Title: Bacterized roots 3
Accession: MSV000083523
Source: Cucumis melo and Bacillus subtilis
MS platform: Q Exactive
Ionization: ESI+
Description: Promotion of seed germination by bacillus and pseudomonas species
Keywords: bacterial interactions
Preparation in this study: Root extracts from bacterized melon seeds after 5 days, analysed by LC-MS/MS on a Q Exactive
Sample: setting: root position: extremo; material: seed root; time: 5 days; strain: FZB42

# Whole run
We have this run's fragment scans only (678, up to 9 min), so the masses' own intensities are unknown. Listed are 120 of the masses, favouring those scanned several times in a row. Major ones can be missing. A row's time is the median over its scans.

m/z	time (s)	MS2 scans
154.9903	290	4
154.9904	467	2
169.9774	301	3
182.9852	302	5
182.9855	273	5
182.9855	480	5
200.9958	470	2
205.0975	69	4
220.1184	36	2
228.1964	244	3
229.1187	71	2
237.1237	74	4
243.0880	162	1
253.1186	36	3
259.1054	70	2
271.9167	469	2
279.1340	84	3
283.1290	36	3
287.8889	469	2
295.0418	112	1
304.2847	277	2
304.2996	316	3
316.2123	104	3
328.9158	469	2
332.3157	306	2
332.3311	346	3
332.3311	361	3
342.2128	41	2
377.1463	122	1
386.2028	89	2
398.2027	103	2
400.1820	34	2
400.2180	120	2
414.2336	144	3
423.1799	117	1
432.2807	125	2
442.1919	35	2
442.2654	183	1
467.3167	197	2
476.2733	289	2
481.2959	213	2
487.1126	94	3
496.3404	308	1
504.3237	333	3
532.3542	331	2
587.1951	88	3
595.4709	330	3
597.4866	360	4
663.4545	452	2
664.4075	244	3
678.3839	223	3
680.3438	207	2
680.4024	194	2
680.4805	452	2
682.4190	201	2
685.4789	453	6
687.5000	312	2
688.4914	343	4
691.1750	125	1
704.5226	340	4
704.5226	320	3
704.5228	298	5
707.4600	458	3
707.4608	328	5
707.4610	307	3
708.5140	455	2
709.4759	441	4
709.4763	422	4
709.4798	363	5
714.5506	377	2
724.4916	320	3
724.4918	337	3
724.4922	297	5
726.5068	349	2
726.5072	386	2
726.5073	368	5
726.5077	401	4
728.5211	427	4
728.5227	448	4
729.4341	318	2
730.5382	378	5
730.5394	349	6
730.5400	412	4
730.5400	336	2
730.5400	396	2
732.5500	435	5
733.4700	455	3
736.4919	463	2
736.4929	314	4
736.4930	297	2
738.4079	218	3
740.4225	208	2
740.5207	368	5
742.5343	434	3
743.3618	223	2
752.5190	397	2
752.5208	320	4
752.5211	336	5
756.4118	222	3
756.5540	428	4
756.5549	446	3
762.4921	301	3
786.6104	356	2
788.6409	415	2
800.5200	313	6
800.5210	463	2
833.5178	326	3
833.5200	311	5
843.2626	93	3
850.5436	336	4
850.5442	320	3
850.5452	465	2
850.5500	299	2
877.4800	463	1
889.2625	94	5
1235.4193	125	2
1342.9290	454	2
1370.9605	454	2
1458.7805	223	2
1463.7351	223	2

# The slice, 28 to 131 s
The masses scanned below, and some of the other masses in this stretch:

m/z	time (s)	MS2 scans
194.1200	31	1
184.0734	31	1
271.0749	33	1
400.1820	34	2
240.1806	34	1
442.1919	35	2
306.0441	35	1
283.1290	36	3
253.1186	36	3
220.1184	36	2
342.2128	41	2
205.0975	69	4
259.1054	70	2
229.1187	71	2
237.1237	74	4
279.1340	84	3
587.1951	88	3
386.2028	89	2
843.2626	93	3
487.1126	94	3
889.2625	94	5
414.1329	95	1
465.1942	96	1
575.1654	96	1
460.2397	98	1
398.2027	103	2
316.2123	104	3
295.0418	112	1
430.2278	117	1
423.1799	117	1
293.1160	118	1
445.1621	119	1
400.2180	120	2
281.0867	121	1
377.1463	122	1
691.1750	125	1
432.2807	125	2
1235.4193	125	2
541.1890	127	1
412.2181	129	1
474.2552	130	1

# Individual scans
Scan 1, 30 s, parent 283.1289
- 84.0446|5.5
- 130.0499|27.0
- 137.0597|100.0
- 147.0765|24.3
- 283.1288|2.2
C13H19N2O5+; most likely C13H18N2O5 as [M+H]+. No structure assigned. Confidence 1.00. Class: Carboxylic acids and derivatives.
Possible structures for C13H18N2O5 [M+H]+ (probability):
COc1cc(CNC(CCC(N)=O)C(=O)O)ccc1O (13%)
COc1cc(CNC(=O)CCC(N)C(=O)O)ccc1O (in silico) (6%)
not listed (81%)
Peak assignments:
84.0446: C4H6NO+
130.0499: C5H8NO3+
137.0597: C8H9O2+
147.0765: C5H11N2O3+
283.1288: C13H19N2O5+ (precursor)

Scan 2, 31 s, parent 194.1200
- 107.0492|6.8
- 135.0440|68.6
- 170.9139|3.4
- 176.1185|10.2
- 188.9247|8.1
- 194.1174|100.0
Composition C11H16NO2+; not identified further. Confidence 0.92.
Peak assignments:
107.0492: C7H7O+
135.0440: C8H7O2+
194.1174: C11H16NO2+ (precursor)

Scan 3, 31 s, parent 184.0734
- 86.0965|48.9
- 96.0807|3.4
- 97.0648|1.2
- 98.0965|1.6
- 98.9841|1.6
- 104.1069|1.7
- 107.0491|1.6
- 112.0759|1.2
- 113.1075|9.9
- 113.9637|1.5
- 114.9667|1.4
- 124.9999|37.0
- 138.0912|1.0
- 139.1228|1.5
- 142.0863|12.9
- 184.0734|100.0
Composition C5H15NO4P+; not identified further. Confidence 1.00.
Peak assignments:
86.0965: C5H12N+
124.9999: C2H6O4P+
184.0734: C5H15NO4P+ (precursor)

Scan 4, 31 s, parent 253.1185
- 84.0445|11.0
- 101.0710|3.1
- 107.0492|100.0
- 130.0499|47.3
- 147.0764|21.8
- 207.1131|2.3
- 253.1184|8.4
C12H17N2O4+; most likely C12H16N2O4 as [M+H]+. No structure assigned. Confidence 0.99. Class: Carboxylic acids and derivatives.
Possible structures for C12H16N2O4 [M+H]+ (probability):
NC(CCC(=O)NCc1ccc(O)cc1)C(=O)O (42%)
NC(CCC(=O)NCc1ccccc1O)C(=O)O (7%)
not listed (51%)
Peak assignments:
84.0445: C4H6NO+
107.0492: C7H7O+
130.0499: C5H8NO3+
147.0764: C5H11N2O3+
253.1184: C12H17N2O4+ (precursor)

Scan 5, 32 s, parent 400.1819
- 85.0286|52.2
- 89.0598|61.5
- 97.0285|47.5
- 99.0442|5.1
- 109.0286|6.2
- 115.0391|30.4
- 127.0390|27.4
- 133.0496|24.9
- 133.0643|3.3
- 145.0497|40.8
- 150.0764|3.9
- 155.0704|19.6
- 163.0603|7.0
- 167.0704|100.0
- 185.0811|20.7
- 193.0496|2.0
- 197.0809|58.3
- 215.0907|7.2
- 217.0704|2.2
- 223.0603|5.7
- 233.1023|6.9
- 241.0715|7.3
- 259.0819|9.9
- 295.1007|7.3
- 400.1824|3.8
C15H30NO11+; most likely C15H26O11 as [M+NH4]+. No structure assigned. Confidence 0.99.
Peak assignments:
85.0286: C4H5O2+
89.0598: C4H9O2+
97.0285: C5H5O2+
99.0442: C5H7O2+
109.0286: C6H5O2+
115.0391: C5H7O3+
127.0390: C6H7O3+
133.0496: C5H9O4+
145.0497: C6H9O4+
155.0704: C8H11O3+
163.0603: C6H11O5+
167.0704: C9H11O3+
185.0811: C9H13O4+
197.0809: C10H13O4+
215.0907: C10H15O5+
233.1023: C10H17O6+
400.1824: C15H30NO11+ (precursor)

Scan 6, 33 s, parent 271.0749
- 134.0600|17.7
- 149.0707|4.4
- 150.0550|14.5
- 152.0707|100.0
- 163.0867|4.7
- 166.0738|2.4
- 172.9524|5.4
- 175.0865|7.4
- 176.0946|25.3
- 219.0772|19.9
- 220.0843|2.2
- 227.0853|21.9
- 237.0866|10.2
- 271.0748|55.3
[M+H]+ of C11H14N2O4S; best candidate, uncertain: Cc1ncc(CO)c(C2NC(C(=O)O)CS2)c1O. Confidence 0.55. Class: Carboxylic acids and derivatives.
Possible structures for C11H14N2O4S [M+H]+ (probability):
Cc1ncc(CO)c(C2NC(C(=O)O)CS2)c1O (55%)
Cc1ncc(CO)c(C=NC(CS)C(=O)O)c1O (in silico) (7%)
not listed (38%)
Peak assignments:
134.0600: C8H8NO+
149.0707: C8H9N2O+
150.0550: C8H8NO2+
152.0707: C8H10NO2+
163.0867: C9H11N2O+
175.0865: C10H11N2O+
176.0946: C10H12N2O+•
219.0772: C11H11N2O3+
227.0853: C10H15N2O2S+
237.0866: C11H13N2O4+
271.0748: C11H15N2O4S+ (precursor)

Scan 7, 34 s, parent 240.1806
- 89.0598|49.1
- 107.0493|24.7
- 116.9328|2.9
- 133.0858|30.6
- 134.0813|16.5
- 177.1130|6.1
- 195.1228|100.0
Likely 3,6,9,12-Tetraoxatetradecan-1-ol, CCOCCOCCOCCOCCO (C10H22O5, [M+NH4]+). Confidence 0.71. Class: Organooxygen compounds.
Possible structures for C10H22O5 [M+NH4]+ (probability):
3,6,9,12-Tetraoxatetradecan-1-ol, CCOCCOCCOCCOCCO (71%)
not listed (29%)
Peak assignments:
89.0598: C4H9O2+
107.0493: C7H7O+
177.1130: C8H17O4+
195.1228: C8H19O5+

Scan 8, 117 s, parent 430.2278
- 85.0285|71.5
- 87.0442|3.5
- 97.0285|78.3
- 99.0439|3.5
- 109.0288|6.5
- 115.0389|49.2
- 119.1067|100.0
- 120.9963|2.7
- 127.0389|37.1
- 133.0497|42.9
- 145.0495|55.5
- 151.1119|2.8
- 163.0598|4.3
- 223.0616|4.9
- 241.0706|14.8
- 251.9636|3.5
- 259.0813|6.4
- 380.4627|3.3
Composition C17H36NO11+; not identified further. Confidence 1.00. Class: Fatty Acyls.
Peak assignments:
85.0285: C4H5O2+
97.0285: C5H5O2+
109.0288: C6H5O2+
115.0389: C5H7O3+
119.1067: C6H15O2+
127.0389: C6H7O3+
133.0497: C5H9O4+
145.0495: C6H9O4+
163.0598: C6H11O5+

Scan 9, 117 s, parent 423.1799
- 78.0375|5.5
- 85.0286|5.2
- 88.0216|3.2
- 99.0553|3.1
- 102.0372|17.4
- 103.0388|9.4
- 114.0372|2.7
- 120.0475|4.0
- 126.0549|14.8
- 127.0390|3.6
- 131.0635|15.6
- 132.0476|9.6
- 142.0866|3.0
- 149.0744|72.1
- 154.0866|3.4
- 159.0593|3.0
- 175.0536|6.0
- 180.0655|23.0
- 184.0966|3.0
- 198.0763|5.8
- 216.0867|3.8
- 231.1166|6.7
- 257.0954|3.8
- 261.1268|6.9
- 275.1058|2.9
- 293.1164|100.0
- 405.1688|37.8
C17H31N2O8S+; most likely C17H30N2O8S as [M+H]+. No structure assigned. Confidence 0.99.
Possible structures for C17H30N2O8S [M+H]+ (probability):
CC(C)(CO)C(O)C(=O)NCCC(=O)NCCSC(=O)CC(O)CCC(=O)O (11%)
CC(O)(CC(=O)O)CC(=O)SCCNC(=O)CCNC(=O)C(O)C(C)(C)CO (in silico) (5%)
not listed (84%)
Peak assignments:
78.0375: C2H8NS+
85.0286: C4H5O2+
102.0372: C4H8NS+
103.0388: C4H7O3+
126.0549: C6H8NO2+
131.0635: C5H11N2S+
132.0476: C5H10NOS+
149.0744: C5H13N2OS+
180.0655: C9H10NO3+
198.0763: C9H12NO4+
231.1166: C10H19N2O2S+
261.1268: C11H21N2O3S+
293.1164: C11H21N2O5S+
405.1688: C17H29N2O7S+

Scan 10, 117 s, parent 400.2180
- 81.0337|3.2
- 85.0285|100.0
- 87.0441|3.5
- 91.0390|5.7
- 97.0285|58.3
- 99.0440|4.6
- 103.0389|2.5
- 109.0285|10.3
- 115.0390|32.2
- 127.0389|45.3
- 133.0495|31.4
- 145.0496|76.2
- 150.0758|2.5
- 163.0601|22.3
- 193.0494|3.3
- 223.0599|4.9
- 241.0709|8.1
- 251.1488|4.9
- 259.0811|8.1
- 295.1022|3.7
C16H34NO10+; most likely C16H30O10 as [M+NH4]+. No structure assigned. Confidence 1.00. Class: Fatty Acyls.
Possible structures for C16H30O10 [M+NH4]+ (probability):
CC(C)CCOC1OC(COC2OCC(O)C(O)C2O)C(O)C(O)C1O (13%)
CCCCCOC1OC(COC2OCC(O)C(O)C2O)C(O)C(O)C1O (in silico) (7%)
not listed (80%)
Peak assignments:
85.0285: C4H5O2+
91.0390: C3H7O3+
97.0285: C5H5O2+
99.0440: C5H7O2+
109.0285: C6H5O2+
115.0390: C5H7O3+
127.0389: C6H7O3+
133.0495: C5H9O4+
145.0496: C6H9O4+
163.0601: C6H11O5+
251.1488: C11H23O6+

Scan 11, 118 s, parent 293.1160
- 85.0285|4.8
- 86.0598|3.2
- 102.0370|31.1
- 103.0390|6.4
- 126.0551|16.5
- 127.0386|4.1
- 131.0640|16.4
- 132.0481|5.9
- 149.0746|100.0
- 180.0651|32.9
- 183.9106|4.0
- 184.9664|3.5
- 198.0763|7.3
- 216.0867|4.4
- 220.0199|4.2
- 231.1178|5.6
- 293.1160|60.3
Tentative composition C11H21N2O5S+. A better scan would help confirm this. Confidence 0.87.
Peak assignments:
85.0285: C4H5O2+
102.0370: C4H8NS+
126.0551: C6H8NO2+
127.0386: C6H7O3+
131.0640: C5H11N2S+
132.0481: C5H10NOS+
149.0746: C5H13N2OS+
180.0651: C9H10NO3+
198.0763: C9H12NO4+
216.0867: C9H14NO5+
293.1160: C11H21N2O5S+ (precursor)

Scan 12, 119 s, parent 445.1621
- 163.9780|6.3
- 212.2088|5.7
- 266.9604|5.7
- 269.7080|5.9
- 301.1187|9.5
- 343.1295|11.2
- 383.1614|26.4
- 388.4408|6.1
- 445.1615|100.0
Elutes with scan 9, and the two masses fit one molecule, C17H30N2O8S, as [M+H]+ there and [M+Na]+ here. The ion is then C17H30N2NaO8S+.
Peak assignments:
163.9780: C5H3NNaO2S+
343.1295: C13H24N2NaO5S+
383.1614: C16H28N2NaO5S+
445.1615: C17H30N2NaO8S+ (precursor)

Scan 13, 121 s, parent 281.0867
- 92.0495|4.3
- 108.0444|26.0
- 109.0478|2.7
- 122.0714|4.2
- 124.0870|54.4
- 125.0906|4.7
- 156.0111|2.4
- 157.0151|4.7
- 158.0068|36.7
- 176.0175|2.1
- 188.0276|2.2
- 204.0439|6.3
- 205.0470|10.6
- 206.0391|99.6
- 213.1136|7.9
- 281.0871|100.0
Fragments with one fitting formula: 124.0870 C6H10N3+, 108.0444 C6H6NO+.

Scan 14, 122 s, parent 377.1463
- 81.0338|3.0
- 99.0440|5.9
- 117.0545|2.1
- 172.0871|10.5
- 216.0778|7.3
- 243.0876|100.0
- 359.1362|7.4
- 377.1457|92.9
Riboflavin, C17H20N4O6, [M+H]+, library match (level 2). SMILES Cc1cc2nc3c(=O)[nH]c(=O)nc-3n(CC(O)C(O)C(O)CO)c2cc1C. Class: Organoheterocyclic compounds > Pteridines and derivatives.
Peak assignments:
81.0338: C5H5O+
99.0440: C5H7O2+
117.0545: C5H9O3+
172.0871: C10H10N3+
216.0778: C11H10N3O2+
359.1362: C17H19N4O5+
377.1457: C17H21N4O6+ (precursor)

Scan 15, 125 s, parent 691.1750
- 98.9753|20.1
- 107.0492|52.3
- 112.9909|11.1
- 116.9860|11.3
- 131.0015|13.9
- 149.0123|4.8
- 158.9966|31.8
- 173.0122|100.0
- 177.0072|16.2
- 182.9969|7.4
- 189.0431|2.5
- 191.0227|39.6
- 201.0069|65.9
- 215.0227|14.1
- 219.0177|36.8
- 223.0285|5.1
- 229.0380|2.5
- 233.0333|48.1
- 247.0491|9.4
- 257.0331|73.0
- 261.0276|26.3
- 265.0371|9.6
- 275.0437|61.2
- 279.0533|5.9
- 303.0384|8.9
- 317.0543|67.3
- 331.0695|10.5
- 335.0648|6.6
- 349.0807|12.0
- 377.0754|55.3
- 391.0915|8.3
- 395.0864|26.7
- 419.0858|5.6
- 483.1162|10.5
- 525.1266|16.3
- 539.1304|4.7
Fragments with one fitting formula: 107.0492 C7H7O+. Candidate ion formulas, none certain: C25H41O18P2+ 0.12.

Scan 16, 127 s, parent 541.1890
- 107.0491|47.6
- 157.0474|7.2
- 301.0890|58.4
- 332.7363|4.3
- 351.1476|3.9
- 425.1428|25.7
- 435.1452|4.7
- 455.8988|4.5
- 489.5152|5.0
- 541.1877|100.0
C23H34NaO13+; most likely C23H34O13 as [M+Na]+. No structure assigned. Confidence 0.98.
Peak assignments:
107.0491: C7H7O+
157.0474: C5H10NaO4+
301.0890: C11H18NaO8+
541.1877: C23H34NaO13+ (precursor)

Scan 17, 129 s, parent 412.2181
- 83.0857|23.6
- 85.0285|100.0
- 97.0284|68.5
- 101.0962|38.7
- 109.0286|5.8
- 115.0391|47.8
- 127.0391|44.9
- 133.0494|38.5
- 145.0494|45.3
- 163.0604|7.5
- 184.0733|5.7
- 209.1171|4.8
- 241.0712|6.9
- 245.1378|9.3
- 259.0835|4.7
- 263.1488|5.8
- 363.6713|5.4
Level 3: C17H30O10 | [M+NH4]+ | 3-Hexenylvicianoside or isomer | CCC=CCCOC1OC(COC2OCC(O)C(O)C2O)C(O)C(O)C1O. Compound class: Lipids and lipid-like molecules / Fatty Acyls.
Peak assignments:
83.0857: C6H11+
85.0285: C4H5O2+
97.0284: C5H5O2+
101.0962: C6H13O+
109.0286: C6H5O2+
115.0391: C5H7O3+
127.0391: C6H7O3+
133.0494: C5H9O4+
145.0494: C6H9O4+
163.0604: C6H11O5+
209.1171: C12H17O3+
245.1378: C12H21O5+
263.1488: C12H23O6+

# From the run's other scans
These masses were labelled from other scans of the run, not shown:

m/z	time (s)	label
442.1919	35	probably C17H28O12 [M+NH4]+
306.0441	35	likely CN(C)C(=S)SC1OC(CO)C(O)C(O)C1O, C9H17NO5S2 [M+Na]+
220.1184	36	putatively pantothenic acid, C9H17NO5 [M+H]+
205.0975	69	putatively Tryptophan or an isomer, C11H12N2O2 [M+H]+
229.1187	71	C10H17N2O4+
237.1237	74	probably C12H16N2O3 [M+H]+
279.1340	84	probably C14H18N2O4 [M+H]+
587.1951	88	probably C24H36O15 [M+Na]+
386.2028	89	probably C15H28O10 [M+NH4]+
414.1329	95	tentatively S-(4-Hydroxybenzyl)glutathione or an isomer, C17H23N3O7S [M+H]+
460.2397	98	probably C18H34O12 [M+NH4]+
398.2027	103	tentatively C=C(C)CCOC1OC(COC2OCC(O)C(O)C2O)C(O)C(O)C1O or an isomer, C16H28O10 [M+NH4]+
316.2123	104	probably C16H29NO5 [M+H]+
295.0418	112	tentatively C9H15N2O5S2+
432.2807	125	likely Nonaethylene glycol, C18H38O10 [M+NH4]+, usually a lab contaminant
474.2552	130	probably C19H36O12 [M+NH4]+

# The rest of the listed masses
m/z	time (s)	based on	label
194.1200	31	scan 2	C11H16NO2+
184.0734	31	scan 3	C5H15NO4P+
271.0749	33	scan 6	tentatively Cc1ncc(CO)c(C2NC(C(=O)O)CS2)c1O, C11H14N2O4S [M+H]+
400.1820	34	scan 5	probably C15H26O11 [M+NH4]+
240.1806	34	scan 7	likely 3,6,9,12-Tetraoxatetradecan-1-ol, C10H22O5 [M+NH4]+, usually a lab contaminant
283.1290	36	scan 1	probably C13H18N2O5 [M+H]+
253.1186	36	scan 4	probably C12H16N2O4 [M+H]+
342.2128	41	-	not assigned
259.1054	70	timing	probably [M+Na]+ of the molecule that gives 237.1237 (C12H16N2O3)
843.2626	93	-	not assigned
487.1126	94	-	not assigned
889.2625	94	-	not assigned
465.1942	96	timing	probably [M+Na]+ of the molecule that gives 460.2397 (C18H34O12)
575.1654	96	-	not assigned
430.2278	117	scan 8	C17H36NO11+
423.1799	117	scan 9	probably C17H30N2O8S [M+H]+
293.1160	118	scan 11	tentatively C11H21N2O5S+
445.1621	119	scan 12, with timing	probably [M+Na]+ of the molecule that gives 423.1799 (C17H30N2O8S)
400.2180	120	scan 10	probably C16H30O10 [M+NH4]+
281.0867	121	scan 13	not assigned
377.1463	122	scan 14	putatively Riboflavin, C17H20N4O6 [M+H]+
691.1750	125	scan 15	not assigned
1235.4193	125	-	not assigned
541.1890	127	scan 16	probably C23H34O13 [M+Na]+
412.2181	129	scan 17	tentatively 3-Hexenylvicianoside or an isomer, C17H30O10 [M+NH4]+

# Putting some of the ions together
- At 74 s, 2 masses probably come from one molecule, C12H16N2O3: 237.1237 [M+H]+ and 259.1054 [M+Na]+.
- At 98 s, 2 masses probably come from one molecule, C18H34O12: 460.2397 [M+NH4]+ and 465.1942 [M+Na]+.
- At 117 s, 2 masses probably come from one molecule, C17H30N2O8S: 423.1799 [M+H]+ and 445.1621 [M+Na]+.